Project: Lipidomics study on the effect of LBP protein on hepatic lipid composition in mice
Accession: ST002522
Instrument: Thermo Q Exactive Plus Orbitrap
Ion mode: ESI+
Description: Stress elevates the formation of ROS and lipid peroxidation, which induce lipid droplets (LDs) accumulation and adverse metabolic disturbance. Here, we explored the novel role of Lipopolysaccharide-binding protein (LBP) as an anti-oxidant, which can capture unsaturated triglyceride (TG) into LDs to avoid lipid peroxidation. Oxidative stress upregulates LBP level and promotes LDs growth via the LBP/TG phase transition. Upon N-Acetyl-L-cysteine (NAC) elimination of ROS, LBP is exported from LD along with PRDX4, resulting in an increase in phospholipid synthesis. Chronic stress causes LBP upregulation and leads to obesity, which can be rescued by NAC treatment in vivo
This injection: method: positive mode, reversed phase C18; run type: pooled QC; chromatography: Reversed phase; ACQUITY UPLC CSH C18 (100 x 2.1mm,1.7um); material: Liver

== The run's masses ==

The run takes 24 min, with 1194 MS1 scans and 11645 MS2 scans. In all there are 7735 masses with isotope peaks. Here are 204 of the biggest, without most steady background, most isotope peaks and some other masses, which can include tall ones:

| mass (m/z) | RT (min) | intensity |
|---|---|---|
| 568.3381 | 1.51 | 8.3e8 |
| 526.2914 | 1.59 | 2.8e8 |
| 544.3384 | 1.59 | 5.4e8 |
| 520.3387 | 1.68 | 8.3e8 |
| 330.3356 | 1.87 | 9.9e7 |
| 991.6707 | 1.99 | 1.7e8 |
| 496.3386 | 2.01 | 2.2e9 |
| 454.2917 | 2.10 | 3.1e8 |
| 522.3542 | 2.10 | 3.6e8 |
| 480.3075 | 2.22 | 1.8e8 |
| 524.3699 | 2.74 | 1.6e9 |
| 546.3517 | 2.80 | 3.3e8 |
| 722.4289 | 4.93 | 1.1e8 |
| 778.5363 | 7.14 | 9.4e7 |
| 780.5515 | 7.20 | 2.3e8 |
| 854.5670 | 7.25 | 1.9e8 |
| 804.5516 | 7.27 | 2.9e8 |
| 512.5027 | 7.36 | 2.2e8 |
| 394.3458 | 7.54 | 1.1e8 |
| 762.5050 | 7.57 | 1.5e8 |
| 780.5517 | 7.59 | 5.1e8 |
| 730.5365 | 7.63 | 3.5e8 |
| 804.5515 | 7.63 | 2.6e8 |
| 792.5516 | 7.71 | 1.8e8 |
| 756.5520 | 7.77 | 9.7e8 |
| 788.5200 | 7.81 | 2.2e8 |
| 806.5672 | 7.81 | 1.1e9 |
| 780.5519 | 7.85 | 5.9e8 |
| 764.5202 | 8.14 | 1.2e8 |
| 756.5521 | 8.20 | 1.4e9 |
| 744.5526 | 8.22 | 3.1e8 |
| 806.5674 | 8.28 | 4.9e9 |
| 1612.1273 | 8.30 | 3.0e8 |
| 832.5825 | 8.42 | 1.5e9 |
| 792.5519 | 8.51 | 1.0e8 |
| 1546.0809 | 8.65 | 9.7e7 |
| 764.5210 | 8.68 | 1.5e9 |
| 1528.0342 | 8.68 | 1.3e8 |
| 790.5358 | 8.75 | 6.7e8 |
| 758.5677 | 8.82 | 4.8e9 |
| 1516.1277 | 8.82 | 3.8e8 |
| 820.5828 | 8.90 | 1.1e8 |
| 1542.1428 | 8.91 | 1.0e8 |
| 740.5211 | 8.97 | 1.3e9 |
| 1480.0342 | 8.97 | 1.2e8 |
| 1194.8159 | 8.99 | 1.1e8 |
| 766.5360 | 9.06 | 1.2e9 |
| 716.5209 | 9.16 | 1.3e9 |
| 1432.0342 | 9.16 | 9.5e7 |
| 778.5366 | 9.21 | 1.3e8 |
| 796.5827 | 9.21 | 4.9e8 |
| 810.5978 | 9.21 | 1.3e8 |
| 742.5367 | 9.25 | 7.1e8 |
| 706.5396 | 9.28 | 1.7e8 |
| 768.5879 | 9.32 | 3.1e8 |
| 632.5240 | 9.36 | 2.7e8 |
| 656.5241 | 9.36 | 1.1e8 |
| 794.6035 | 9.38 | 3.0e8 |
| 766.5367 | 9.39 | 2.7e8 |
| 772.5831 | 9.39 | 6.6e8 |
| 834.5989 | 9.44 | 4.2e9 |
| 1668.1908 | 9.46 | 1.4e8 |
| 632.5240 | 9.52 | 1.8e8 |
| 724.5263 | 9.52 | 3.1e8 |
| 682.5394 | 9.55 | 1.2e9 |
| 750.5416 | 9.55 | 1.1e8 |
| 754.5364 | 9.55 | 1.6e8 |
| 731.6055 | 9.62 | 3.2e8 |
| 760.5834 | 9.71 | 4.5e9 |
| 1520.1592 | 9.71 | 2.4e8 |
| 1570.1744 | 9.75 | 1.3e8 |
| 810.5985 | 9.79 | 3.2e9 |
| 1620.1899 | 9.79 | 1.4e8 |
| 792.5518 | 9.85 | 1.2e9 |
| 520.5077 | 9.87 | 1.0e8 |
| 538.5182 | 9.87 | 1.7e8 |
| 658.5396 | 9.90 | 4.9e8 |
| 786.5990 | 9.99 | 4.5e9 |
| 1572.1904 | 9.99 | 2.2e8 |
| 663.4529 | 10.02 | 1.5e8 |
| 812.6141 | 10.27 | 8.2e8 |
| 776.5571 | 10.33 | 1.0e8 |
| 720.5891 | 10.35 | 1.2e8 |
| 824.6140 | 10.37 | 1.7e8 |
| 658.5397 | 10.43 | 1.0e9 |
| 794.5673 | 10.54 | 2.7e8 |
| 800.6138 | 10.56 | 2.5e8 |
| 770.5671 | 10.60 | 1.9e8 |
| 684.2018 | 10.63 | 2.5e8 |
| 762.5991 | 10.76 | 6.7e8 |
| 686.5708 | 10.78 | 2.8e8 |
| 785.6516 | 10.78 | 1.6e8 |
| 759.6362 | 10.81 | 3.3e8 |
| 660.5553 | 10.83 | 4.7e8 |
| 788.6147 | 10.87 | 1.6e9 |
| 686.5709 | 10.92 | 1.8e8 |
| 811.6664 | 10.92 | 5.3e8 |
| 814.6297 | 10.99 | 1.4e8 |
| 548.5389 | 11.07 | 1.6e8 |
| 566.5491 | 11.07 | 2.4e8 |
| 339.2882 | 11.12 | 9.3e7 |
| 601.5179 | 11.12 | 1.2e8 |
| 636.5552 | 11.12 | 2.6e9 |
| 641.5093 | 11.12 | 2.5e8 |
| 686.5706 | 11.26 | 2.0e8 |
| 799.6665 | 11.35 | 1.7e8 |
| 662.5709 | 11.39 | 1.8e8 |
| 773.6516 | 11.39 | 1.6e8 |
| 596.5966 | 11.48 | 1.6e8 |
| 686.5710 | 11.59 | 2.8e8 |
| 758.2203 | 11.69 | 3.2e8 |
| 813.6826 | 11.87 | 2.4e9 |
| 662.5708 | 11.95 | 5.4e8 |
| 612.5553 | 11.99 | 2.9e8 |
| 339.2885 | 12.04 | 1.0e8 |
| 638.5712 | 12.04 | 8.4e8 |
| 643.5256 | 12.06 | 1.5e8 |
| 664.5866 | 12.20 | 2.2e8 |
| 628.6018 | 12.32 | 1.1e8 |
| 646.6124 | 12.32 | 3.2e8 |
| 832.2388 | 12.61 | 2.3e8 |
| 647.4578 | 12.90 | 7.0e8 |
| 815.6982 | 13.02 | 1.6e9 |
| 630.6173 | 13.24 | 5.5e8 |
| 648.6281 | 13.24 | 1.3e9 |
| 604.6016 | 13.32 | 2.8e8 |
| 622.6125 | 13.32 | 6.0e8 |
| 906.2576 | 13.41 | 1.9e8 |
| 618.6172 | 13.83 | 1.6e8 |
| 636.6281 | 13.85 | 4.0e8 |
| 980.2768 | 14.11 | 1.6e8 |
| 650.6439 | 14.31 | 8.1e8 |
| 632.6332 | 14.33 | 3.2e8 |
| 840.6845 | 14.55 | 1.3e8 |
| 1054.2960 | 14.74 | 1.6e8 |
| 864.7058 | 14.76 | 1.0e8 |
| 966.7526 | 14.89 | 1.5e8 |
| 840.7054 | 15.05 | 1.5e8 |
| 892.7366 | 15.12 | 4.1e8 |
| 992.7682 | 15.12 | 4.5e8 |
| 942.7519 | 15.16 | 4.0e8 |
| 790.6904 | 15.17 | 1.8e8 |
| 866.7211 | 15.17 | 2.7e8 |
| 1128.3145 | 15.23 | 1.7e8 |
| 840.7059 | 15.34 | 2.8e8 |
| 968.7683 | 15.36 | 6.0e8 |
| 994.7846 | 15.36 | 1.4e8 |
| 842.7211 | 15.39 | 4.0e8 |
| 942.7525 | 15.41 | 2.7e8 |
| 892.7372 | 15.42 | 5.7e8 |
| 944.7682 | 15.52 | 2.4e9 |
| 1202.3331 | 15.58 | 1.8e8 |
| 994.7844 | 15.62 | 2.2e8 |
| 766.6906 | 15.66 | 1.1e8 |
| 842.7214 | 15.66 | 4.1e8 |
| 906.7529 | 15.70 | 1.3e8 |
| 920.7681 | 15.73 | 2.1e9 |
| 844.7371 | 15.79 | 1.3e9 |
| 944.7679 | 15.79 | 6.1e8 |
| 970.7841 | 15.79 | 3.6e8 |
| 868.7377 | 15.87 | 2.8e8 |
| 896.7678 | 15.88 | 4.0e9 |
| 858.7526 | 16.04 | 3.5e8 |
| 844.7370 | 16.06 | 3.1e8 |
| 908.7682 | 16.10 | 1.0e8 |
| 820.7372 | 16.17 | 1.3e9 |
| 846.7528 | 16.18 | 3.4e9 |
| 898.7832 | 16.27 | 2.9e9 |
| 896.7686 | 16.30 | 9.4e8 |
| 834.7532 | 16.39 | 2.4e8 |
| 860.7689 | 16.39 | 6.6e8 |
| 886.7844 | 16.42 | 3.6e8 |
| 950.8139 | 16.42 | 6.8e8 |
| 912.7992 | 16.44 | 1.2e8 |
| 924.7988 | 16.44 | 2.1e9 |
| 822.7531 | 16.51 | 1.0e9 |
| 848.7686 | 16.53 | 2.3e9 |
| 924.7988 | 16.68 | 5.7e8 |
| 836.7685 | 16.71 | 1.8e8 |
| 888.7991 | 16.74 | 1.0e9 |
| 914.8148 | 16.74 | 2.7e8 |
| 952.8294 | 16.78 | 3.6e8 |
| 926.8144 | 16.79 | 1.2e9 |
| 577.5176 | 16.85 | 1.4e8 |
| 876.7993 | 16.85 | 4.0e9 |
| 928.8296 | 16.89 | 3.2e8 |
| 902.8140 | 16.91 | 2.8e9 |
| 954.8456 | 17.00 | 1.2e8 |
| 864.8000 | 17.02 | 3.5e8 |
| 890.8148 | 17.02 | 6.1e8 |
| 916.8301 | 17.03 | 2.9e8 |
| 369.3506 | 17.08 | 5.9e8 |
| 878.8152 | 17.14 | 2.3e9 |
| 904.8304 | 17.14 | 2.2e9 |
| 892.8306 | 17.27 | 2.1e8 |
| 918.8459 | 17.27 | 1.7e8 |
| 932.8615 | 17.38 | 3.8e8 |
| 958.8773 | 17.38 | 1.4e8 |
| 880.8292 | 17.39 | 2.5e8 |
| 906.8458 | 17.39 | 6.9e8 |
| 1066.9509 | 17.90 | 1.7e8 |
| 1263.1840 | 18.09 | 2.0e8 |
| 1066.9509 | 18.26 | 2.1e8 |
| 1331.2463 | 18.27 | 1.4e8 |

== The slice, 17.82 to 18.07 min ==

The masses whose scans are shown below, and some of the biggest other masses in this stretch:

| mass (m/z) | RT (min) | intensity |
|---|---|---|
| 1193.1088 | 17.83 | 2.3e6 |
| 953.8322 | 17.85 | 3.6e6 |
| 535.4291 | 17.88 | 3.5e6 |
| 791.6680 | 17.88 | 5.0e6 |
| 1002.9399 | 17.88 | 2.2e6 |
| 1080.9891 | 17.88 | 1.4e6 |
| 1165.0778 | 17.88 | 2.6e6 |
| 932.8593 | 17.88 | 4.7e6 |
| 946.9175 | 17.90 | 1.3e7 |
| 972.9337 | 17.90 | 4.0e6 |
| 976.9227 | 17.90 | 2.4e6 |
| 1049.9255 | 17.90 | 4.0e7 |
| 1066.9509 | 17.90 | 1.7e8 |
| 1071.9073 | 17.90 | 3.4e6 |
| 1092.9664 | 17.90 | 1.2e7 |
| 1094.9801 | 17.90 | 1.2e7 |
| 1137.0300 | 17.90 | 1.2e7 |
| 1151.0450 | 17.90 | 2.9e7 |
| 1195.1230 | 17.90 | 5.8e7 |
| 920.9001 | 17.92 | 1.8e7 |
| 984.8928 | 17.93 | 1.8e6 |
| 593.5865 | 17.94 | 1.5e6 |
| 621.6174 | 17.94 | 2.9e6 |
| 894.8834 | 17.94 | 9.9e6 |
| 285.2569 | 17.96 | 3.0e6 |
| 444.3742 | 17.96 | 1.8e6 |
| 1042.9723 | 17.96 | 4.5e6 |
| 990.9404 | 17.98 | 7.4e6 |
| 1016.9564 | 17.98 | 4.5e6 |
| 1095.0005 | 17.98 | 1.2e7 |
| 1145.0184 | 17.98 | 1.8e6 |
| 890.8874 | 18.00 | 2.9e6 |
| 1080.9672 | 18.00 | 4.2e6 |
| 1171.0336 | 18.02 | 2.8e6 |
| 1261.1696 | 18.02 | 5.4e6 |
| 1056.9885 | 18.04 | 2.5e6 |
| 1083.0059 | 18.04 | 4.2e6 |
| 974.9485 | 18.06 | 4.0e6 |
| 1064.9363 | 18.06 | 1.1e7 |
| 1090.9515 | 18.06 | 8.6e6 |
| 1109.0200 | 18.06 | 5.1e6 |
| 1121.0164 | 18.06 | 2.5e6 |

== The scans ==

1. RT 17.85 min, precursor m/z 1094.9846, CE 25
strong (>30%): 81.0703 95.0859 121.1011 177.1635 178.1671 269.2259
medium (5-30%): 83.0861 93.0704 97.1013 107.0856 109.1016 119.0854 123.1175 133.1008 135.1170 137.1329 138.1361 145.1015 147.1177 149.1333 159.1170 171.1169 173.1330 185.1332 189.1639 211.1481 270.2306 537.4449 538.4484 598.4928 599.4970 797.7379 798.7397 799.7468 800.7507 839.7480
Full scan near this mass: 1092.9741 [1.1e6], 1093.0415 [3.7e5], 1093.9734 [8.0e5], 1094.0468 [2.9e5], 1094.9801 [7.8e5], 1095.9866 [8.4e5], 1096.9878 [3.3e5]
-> By mass alone: 173.1330 C13H17+, 171.1169 C13H15+, 159.1170 C12H15+, 149.1333 C11H17+, 147.1177 C11H15+, 145.1015 C11H13+, 137.1329 C10H17+, 135.1170 C10H15+, 133.1008 C10H13+, 123.1175 C9H15+, 121.1011 C9H13+, 119.0854 C9H11+, 109.1016 C8H13+, 107.0856 C8H11+, 97.1013 C7H13+, 95.0859 C7H11+, 93.0704 C7H9+, 83.0861 C6H11+, 81.0703 C6H9+. Formula: undetermined. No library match.

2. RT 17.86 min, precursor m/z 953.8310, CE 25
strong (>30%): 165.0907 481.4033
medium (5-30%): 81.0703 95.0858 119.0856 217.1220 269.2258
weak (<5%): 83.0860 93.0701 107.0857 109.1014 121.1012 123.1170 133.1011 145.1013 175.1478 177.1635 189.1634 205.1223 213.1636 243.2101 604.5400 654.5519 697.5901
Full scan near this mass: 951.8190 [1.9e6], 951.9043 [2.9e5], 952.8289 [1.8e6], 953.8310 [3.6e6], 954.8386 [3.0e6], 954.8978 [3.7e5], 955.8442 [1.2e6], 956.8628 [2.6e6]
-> Ion formula probably C61H110NO6+.

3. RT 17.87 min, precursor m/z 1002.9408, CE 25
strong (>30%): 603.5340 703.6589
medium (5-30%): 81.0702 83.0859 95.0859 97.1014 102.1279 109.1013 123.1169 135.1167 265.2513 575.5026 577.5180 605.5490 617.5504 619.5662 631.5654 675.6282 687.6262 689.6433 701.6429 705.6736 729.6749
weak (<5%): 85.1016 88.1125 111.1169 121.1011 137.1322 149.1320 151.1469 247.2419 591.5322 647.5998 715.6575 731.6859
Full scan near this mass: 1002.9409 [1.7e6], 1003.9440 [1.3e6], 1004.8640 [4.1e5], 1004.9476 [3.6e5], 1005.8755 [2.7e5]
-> [M+NH4]+ of TG 61:2, C64H120O6 (rule-based lipid annotation).
Annotated peaks:
- 81.0702: C6H9+
- 83.0859: C6H11+
- 85.1016: C6H13+
- 95.0859: C7H11+
- 97.1014: C7H13+
- 102.1279: C6H16N+
- 109.1013: C8H13+
- 111.1169: C8H15+
- 121.1011: C9H13+
- 123.1169: C9H15+
- 135.1167: C10H15+
- 575.5026: C37H67O4+
- 577.5180: C37H69O4+
- 603.5340: C39H71O4+
- 605.5490: C39H73O4+
- 617.5504: C40H73O4+
- 619.5662: C40H75O4+
- 631.5654: C41H75O4+
- 675.6282: C44H83O4+
- 689.6433: C45H85O4+
- 701.6429: C46H85O4+
- 703.6589: C46H87O4+
- 705.6736: C46H89O4+
- 729.6749: C48H89O4+

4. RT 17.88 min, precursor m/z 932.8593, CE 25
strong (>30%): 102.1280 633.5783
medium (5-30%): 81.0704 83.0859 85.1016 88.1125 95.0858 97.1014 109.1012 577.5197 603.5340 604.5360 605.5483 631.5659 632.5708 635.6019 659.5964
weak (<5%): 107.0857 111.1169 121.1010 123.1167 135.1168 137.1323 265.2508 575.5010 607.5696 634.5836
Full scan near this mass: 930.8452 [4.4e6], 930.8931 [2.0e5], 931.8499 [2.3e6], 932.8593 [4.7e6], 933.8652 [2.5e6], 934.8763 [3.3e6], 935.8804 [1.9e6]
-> Ion formula C59H114NO6+; adduct and structure open. (p = 0.98). Class: Glycerolipids.
Annotated peaks:
- 81.0704: C6H9+
- 83.0859: C6H11+
- 85.1016: C6H13+
- 95.0858: C7H11+
- 97.1014: C7H13+
- 109.1012: C8H13+
- 121.1010: C9H13+
- 577.5197: C37H69O4+
- 603.5340: C39H71O4+
- 607.5696: C39H75O4+
- 631.5659: C41H75O4+
- 659.5964: C43H79O4+

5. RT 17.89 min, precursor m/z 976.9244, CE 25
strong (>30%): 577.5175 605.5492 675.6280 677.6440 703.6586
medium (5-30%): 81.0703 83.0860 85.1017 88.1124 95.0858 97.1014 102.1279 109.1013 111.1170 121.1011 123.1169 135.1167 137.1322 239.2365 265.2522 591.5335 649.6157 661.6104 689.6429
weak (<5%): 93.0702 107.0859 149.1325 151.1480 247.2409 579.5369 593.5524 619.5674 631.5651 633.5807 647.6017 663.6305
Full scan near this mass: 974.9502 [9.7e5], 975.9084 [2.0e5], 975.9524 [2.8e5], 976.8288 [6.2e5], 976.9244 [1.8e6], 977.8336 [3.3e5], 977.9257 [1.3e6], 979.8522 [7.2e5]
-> Ion formula C62H122NO6+; adduct and structure open. (p = 0.98). Class: Glycerolipids.
Annotated peaks:
- 81.0703: C6H9+
- 83.0860: C6H11+
- 85.1017: C6H13+
- 95.0858: C7H11+
- 97.1014: C7H13+
- 109.1013: C8H13+
- 111.1170: C8H15+
- 121.1011: C9H13+
- 123.1169: C9H15+
- 135.1167: C10H15+
- 137.1322: C10H17+
- 149.1325: C11H17+
- 239.2365: C16H31O+
- 265.2522: C18H33O+
- 577.5175: C37H69O4+
- 591.5335: C38H71O4+
- 605.5492: C39H73O4+
- 619.5674: C40H75O4+
- 633.5807: C41H77O4+
- 649.6157: C42H81O4+
- 663.6305: C43H83O4+
- 675.6280: C44H83O4+
- 677.6440: C44H85O4+
- 689.6429: C45H85O4+
- 703.6586: C46H87O4+

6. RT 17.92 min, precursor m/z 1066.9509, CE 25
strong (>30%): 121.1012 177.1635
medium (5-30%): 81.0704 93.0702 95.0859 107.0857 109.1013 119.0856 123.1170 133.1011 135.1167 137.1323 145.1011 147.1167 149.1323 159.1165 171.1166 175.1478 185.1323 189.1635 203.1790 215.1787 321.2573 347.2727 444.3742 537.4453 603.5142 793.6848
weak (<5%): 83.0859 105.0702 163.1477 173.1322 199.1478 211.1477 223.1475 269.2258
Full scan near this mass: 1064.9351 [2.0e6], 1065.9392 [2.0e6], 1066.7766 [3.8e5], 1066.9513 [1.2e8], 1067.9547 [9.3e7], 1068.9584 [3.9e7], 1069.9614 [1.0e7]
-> Ion formula probably C72H124NO4+. Another ion of the same compound would help confirm this. (p = 0.71).
Annotated peaks:
- 81.0704: C6H9+
- 93.0702: C7H9+
- 95.0859: C7H11+
- 107.0857: C8H11+
- 109.1013: C8H13+
- 119.0856: C9H11+
- 121.1012: C9H13+
- 123.1170: C9H15+
- 133.1011: C10H13+
- 135.1167: C10H15+
- 137.1323: C10H17+
- 145.1011: C11H13+
- 147.1167: C11H15+
- 149.1323: C11H17+
- 159.1165: C12H15+
- 163.1477: C12H19+
- 171.1166: C13H15+
- 173.1322: C13H17+
- 175.1478: C13H19+
- 177.1635: C13H21+
- 185.1323: C14H17+
- 189.1635: C14H21+
- 199.1478: C15H19+
- 203.1790: C15H23+
- 211.1477: C16H19+
- 223.1475: C17H19+
- 321.2573: C24H33+
- 347.2727: C26H35+
- 444.3742: C33H48+•
- 603.5142: C42H67O2+
- 793.6848: C56H89O2+

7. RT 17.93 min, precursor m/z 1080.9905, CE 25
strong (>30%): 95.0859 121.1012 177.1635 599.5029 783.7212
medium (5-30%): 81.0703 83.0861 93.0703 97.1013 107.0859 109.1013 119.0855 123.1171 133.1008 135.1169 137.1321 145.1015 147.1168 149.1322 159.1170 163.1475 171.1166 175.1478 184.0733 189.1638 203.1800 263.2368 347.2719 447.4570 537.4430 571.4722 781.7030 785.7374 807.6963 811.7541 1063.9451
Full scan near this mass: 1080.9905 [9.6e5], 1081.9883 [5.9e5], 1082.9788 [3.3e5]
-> By mass alone: 171.1166 C13H15+, 159.1170 C12H15+, 149.1322 C11H17+, 147.1168 C11H15+, 145.1015 C11H13+, 137.1321 C10H17+, 135.1169 C10H15+, 133.1008 C10H13+, 123.1171 C9H15+, 121.1012 C9H13+, 119.0855 C9H11+, 109.1013 C8H13+, 107.0859 C8H11+, 97.1013 C7H13+, 95.0859 C7H11+, 93.0703 C7H9+, 83.0861 C6H11+, 81.0703 C6H9+. Formula: undetermined. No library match.

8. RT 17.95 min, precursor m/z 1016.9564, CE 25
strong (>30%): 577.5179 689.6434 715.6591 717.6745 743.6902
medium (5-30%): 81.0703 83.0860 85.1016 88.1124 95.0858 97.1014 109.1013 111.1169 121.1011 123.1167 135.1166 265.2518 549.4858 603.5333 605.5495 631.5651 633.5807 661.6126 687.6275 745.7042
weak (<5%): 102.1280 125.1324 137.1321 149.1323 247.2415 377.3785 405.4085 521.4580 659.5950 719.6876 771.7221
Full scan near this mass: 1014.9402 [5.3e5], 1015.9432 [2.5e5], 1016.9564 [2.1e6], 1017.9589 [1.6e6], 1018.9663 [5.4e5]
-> [M+NH4]+ of TG 62:2, C65H122O6 (rule-based lipid annotation). Only the total of carbons and double bonds is known.
Annotated peaks:
- 81.0703: C6H9+
- 83.0860: C6H11+
- 85.1016: C6H13+
- 88.1124: C5H14N+
- 95.0858: C7H11+
- 97.1014: C7H13+
- 109.1013: C8H13+
- 111.1169: C8H15+
- 121.1011: C9H13+
- 123.1167: C9H15+
- 135.1166: C10H15+
- 137.1321: C10H17+
- 577.5179: C37H69O4+
- 603.5333: C39H71O4+
- 605.5495: C39H73O4+
- 631.5651: C41H75O4+
- 633.5807: C41H77O4+
- 661.6126: C43H81O4+
- 687.6275: C45H83O4+
- 689.6434: C45H85O4+
- 715.6591: C47H87O4+
- 717.6745: C47H89O4+
- 743.6902: C49H91O4+

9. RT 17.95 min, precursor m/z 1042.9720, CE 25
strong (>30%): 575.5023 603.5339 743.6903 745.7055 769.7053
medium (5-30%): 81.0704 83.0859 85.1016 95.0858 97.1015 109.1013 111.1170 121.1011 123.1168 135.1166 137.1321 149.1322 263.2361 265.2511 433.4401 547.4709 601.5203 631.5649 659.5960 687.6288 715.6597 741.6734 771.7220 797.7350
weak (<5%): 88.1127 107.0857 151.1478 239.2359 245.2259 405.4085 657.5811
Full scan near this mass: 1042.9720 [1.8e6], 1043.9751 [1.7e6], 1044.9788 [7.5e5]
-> Ion formula probably C67H128NO6+.
Annotated peaks:
- 81.0704: C6H9+
- 83.0859: C6H11+
- 85.1016: C6H13+
- 95.0858: C7H11+
- 97.1015: C7H13+
- 107.0857: C8H11+
- 109.1013: C8H13+
- 111.1170: C8H15+
- 121.1011: C9H13+
- 123.1168: C9H15+
- 135.1166: C10H15+
- 137.1321: C10H17+
- 149.1322: C11H17+
- 151.1478: C11H19+
- 405.4085: C28H53O+
- 433.4401: C30H57O+
- 575.5023: C37H67O4+
- 601.5203: C39H69O4+
- 603.5339: C39H71O4+
- 631.5649: C41H75O4+
- 657.5811: C43H77O4+
- 659.5960: C43H79O4+
- 687.6288: C45H83O4+
- 715.6597: C47H87O4+
- 743.6903: C49H91O4+
- 745.7055: C49H93O4+
- 769.7053: C51H93O4+
- 771.7220: C51H95O4+

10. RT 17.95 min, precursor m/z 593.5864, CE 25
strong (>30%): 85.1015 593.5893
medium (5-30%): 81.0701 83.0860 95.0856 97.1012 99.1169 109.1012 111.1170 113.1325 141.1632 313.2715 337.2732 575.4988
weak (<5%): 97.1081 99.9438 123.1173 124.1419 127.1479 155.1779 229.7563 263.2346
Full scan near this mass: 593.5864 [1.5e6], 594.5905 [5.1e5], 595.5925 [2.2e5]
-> Tentative formulas, best first: C39H77O3+, score 0.55. Top candidate: [M+H]+ of C39H76O3. If C39H77O3+: fragments: 141.1632 C10H21+, 127.1479 C9H19+, 113.1325 C8H17+, 111.1170 C8H15+, 109.1012 C8H13+, 99.1169 C7H15+, 97.1012 C7H13+, 95.0856 C7H11+, 85.1015 C6H13+, 83.0860 C6H11+, 81.0701 C6H9+. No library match.

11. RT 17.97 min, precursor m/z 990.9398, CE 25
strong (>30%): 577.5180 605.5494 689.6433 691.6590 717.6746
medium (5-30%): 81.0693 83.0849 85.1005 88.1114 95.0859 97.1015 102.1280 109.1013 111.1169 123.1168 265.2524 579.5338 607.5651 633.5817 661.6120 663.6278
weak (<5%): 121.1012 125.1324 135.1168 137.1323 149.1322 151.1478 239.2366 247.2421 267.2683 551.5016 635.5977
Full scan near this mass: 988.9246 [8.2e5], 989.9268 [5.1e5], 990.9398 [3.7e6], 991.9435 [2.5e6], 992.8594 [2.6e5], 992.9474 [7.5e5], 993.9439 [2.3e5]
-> Ion formula C63H124NO6+; adduct and structure open. (p = 0.99). Class: Glycerolipids.
Annotated peaks:
- 81.0693: C6H9+
- 83.0849: C6H11+
- 85.1005: C6H13+
- 95.0859: C7H11+
- 97.1015: C7H13+
- 109.1013: C8H13+
- 111.1169: C8H15+
- 121.1012: C9H13+
- 123.1168: C9H15+
- 135.1168: C10H15+
- 137.1323: C10H17+
- 265.2524: C18H33O+
- 267.2683: C18H35O+
- 577.5180: C37H69O4+
- 579.5338: C37H71O4+
- 605.5494: C39H73O4+
- 607.5651: C39H75O4+
- 633.5817: C41H77O4+
- 661.6120: C43H81O4+
- 663.6278: C43H83O4+
- 689.6433: C45H85O4+
- 691.6590: C45H87O4+
- 717.6746: C47H89O4+

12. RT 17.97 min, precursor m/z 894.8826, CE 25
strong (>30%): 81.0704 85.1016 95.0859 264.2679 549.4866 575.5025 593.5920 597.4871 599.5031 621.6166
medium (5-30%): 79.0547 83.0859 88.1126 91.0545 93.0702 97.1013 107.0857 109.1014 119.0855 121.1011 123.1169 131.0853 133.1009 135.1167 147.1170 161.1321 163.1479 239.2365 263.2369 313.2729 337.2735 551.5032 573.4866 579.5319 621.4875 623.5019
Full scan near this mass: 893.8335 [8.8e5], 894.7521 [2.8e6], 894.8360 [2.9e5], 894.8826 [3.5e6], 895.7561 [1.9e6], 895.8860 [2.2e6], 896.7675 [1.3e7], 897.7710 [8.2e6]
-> Ion formula C57H116NO5+; adduct and structure open. (p = 0.91). Class: Glycerolipids.
Annotated peaks:
- 79.0547: C6H7+
- 81.0704: C6H9+
- 83.0859: C6H11+
- 85.1016: C6H13+
- 91.0545: C7H7+
- 93.0702: C7H9+
- 95.0859: C7H11+
- 97.1013: C7H13+
- 107.0857: C8H11+
- 109.1014: C8H13+
- 119.0855: C9H11+
- 121.1011: C9H13+
- 123.1169: C9H15+
- 131.0853: C10H11+
- 133.1009: C10H13+
- 135.1167: C10H15+
- 147.1170: C11H15+
- 161.1321: C12H17+
- 163.1479: C12H19+
- 239.2365: C16H31O+
- 263.2369: C18H31O+
- 264.2679: C18H34N+
- 313.2729: C19H37O3+
- 337.2735: C21H37O3+
- 621.6166: C41H81O3+

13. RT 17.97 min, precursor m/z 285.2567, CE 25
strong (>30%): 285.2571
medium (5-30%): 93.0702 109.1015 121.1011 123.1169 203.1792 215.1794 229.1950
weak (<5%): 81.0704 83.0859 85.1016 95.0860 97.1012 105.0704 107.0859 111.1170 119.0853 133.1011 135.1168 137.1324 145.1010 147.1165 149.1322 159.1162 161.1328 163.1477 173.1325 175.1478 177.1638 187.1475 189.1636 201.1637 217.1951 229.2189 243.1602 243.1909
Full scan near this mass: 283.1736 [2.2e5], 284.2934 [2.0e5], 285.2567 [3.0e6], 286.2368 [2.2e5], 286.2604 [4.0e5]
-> Ion formula C21H33+; adduct and structure open. (p = 1.00).
Annotated peaks:
- 81.0704: C6H9+
- 83.0859: C6H11+
- 85.1016: C6H13+
- 93.0702: C7H9+ (C14H24 lost)
- 95.0860: C7H11+ (C14H22 lost)
- 97.1012: C7H13+ (C14H20 lost)
- 105.0704: C8H9+ (C13H24 lost)
- 107.0859: C8H11+ (C13H22 lost)
- 109.1015: C8H13+ (C13H20 lost)
- 111.1170: C8H15+ (C13H18 lost)
- 119.0853: C9H11+ (C12H22 lost)
- 121.1011: C9H13+ (C12H20 lost)
- 123.1169: C9H15+ (C12H18 lost)
- 133.1011: C10H13+ (C11H20 lost)
- 135.1168: C10H15+ (C11H18 lost)
- 137.1324: C10H17+ (C11H16 lost)
- 145.1010: C11H13+ (C10H20 lost)
- 147.1165: C11H15+ (C10H18 lost)
- 149.1322: C11H17+ (C10H16 lost)
- 159.1162: C12H15+ (C9H18 lost)
- 161.1328: C12H17+ (C9H16 lost)
- 163.1477: C12H19+ (C9H14 lost)
- 173.1325: C13H17+ (C8H16 lost)
- 175.1478: C13H19+ (C8H14 lost)
- 177.1638: C13H21+ (C8H12 lost)
- 187.1475: C14H19+ (C7H14 lost)
- 189.1636: C14H21+ (C7H12 lost)
- 201.1637: C15H21+ (C6H12 lost)
- 203.1792: C15H23+ (C6H10 lost)
- 215.1794: C16H23+ (C5H10 lost)
- 217.1951: C16H25+ (C5H8 lost)
- 229.1950: C17H25+ (C4H8 lost)
- 285.2571: precursor

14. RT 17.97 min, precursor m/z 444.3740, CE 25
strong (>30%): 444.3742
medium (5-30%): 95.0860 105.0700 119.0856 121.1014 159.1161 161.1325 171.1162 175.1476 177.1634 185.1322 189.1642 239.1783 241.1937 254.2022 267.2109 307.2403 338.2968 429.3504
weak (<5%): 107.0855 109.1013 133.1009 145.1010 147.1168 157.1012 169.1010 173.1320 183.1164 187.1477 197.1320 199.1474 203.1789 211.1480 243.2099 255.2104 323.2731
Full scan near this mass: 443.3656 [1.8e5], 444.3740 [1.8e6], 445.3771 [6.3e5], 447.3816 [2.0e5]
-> By mass alone: 173.1320 C13H17+, 169.1010 C13H13+, 161.1325 C12H17+, 157.1012 C12H13+, 147.1168 C11H15+, 145.1010 C11H13+, 133.1009 C10H13+, 121.1014 C9H13+, 119.0856 C9H11+, 109.1013 C8H13+, 107.0855 C8H11+, 105.0700 C8H9+, 95.0860 C7H11+. Formula: undetermined. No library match.

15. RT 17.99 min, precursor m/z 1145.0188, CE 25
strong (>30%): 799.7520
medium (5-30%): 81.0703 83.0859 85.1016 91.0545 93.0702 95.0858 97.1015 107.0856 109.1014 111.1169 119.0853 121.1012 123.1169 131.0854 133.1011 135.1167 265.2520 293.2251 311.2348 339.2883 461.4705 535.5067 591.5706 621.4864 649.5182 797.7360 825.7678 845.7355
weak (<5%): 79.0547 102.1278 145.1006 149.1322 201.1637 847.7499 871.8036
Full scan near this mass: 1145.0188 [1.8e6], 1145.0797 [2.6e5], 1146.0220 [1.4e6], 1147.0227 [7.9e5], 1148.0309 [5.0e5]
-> Ion formula probably C75H134NO6+.
Annotated peaks:
- 79.0547: C6H7+
- 81.0703: C6H9+
- 83.0859: C6H11+
- 85.1016: C6H13+
- 91.0545: C7H7+
- 93.0702: C7H9+
- 95.0858: C7H11+
- 97.1015: C7H13+
- 107.0856: C8H11+
- 109.1014: C8H13+
- 111.1169: C8H15+
- 119.0853: C9H11+
- 121.1012: C9H13+
- 123.1169: C9H15+
- 131.0854: C10H11+
- 133.1011: C10H13+
- 135.1167: C10H15+
- 145.1006: C11H13+
- 149.1322: C11H17+
- 201.1637: C15H21+
- 265.2520: C18H33O+
- 461.4705: C32H61O+
- 649.5182: C43H69O4+
- 797.7360: C53H97O4+
- 799.7520: C53H99O4+
- 825.7678: C55H101O4+

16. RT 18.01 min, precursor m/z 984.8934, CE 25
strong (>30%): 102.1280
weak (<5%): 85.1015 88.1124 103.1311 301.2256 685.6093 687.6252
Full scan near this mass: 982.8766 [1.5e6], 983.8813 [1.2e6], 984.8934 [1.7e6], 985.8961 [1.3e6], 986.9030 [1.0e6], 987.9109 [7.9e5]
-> Ion formula probably C63H118NO6+. (p = 0.86)

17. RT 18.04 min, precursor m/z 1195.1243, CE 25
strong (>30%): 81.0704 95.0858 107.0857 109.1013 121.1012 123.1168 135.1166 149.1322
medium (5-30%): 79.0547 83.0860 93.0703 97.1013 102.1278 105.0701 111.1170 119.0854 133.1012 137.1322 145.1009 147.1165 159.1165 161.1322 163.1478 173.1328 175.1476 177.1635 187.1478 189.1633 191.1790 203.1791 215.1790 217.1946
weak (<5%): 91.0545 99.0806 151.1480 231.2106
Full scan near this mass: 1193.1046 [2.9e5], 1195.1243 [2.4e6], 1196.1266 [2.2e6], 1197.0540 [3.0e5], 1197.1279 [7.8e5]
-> By mass alone: 173.1328 C13H17+, 163.1478 C12H19+, 161.1322 C12H17+, 159.1165 C12H15+, 149.1322 C11H17+, 147.1165 C11H15+, 145.1009 C11H13+, 137.1322 C10H17+, 135.1166 C10H15+, 133.1012 C10H13+, 123.1168 C9H15+, 121.1012 C9H13+, 119.0854 C9H11+, 111.1170 C8H15+, 109.1013 C8H13+, 107.0857 C8H11+, 105.0701 C8H9+, 102.1278 C6H16N+, 97.1013 C7H13+, 95.0858 C7H11+, 93.0703 C7H9+, 83.0860 C6H11+, 81.0704 C6H9+, 79.0547 C6H7+. Formula: undetermined. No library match.

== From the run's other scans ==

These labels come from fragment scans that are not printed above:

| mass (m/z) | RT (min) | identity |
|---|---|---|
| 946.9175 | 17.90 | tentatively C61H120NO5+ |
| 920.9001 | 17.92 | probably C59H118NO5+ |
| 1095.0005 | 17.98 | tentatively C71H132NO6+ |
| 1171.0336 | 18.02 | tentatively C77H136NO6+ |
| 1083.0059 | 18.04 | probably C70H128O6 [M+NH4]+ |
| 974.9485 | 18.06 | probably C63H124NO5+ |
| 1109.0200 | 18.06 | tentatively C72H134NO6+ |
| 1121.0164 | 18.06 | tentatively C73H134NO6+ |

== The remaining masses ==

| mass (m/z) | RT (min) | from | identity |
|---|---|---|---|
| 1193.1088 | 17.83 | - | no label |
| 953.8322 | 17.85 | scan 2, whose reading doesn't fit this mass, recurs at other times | no label (perhaps background, or a peak's tail) |
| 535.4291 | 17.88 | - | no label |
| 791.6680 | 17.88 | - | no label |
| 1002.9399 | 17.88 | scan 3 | TG 61:2, C64H120O6 [M+NH4]+ |
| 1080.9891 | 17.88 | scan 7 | no label |
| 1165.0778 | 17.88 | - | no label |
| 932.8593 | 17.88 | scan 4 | C59H114NO6+ |
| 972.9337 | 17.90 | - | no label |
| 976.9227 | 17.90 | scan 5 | C62H122NO6+ |
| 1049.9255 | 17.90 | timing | probably [M+H]+ of the molecule that gives 1066.9509 (tentatively C72H120O4) |
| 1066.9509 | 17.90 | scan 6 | tentatively C72H124NO4+, which with 1049.9255 and 1071.9073 fits [M+NH4]+ of C72H120O4 |
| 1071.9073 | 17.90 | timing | probably [M+Na]+ of the molecule that gives 1066.9509 (tentatively C72H120O4) |
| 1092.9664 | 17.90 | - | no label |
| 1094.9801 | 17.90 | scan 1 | no label |
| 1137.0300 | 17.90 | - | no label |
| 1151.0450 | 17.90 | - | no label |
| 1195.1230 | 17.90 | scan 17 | no label |
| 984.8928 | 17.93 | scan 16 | tentatively C63H118NO6+ |
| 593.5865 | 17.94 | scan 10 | no label |
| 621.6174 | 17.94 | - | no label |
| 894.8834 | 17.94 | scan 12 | C57H116NO5+ |
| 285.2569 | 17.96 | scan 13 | C21H33+ |
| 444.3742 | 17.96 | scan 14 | no label |
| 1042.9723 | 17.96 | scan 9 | tentatively C67H128NO6+ |
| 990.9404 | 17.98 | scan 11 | C63H124NO6+ |
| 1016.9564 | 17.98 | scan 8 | TG 62:2, C65H122O6 [M+NH4]+ |
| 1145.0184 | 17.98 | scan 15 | tentatively C75H134NO6+ |
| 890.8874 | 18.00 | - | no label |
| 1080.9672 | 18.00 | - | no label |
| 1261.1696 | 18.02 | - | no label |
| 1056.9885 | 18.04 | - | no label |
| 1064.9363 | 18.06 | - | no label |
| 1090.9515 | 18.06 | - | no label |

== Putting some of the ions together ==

- At 17.90 min, 3 masses probably come from one molecule, C72H120O4: 1066.9509 [M+NH4]+, 1049.9255 [M+H]+ and 1071.9073 [M+Na]+.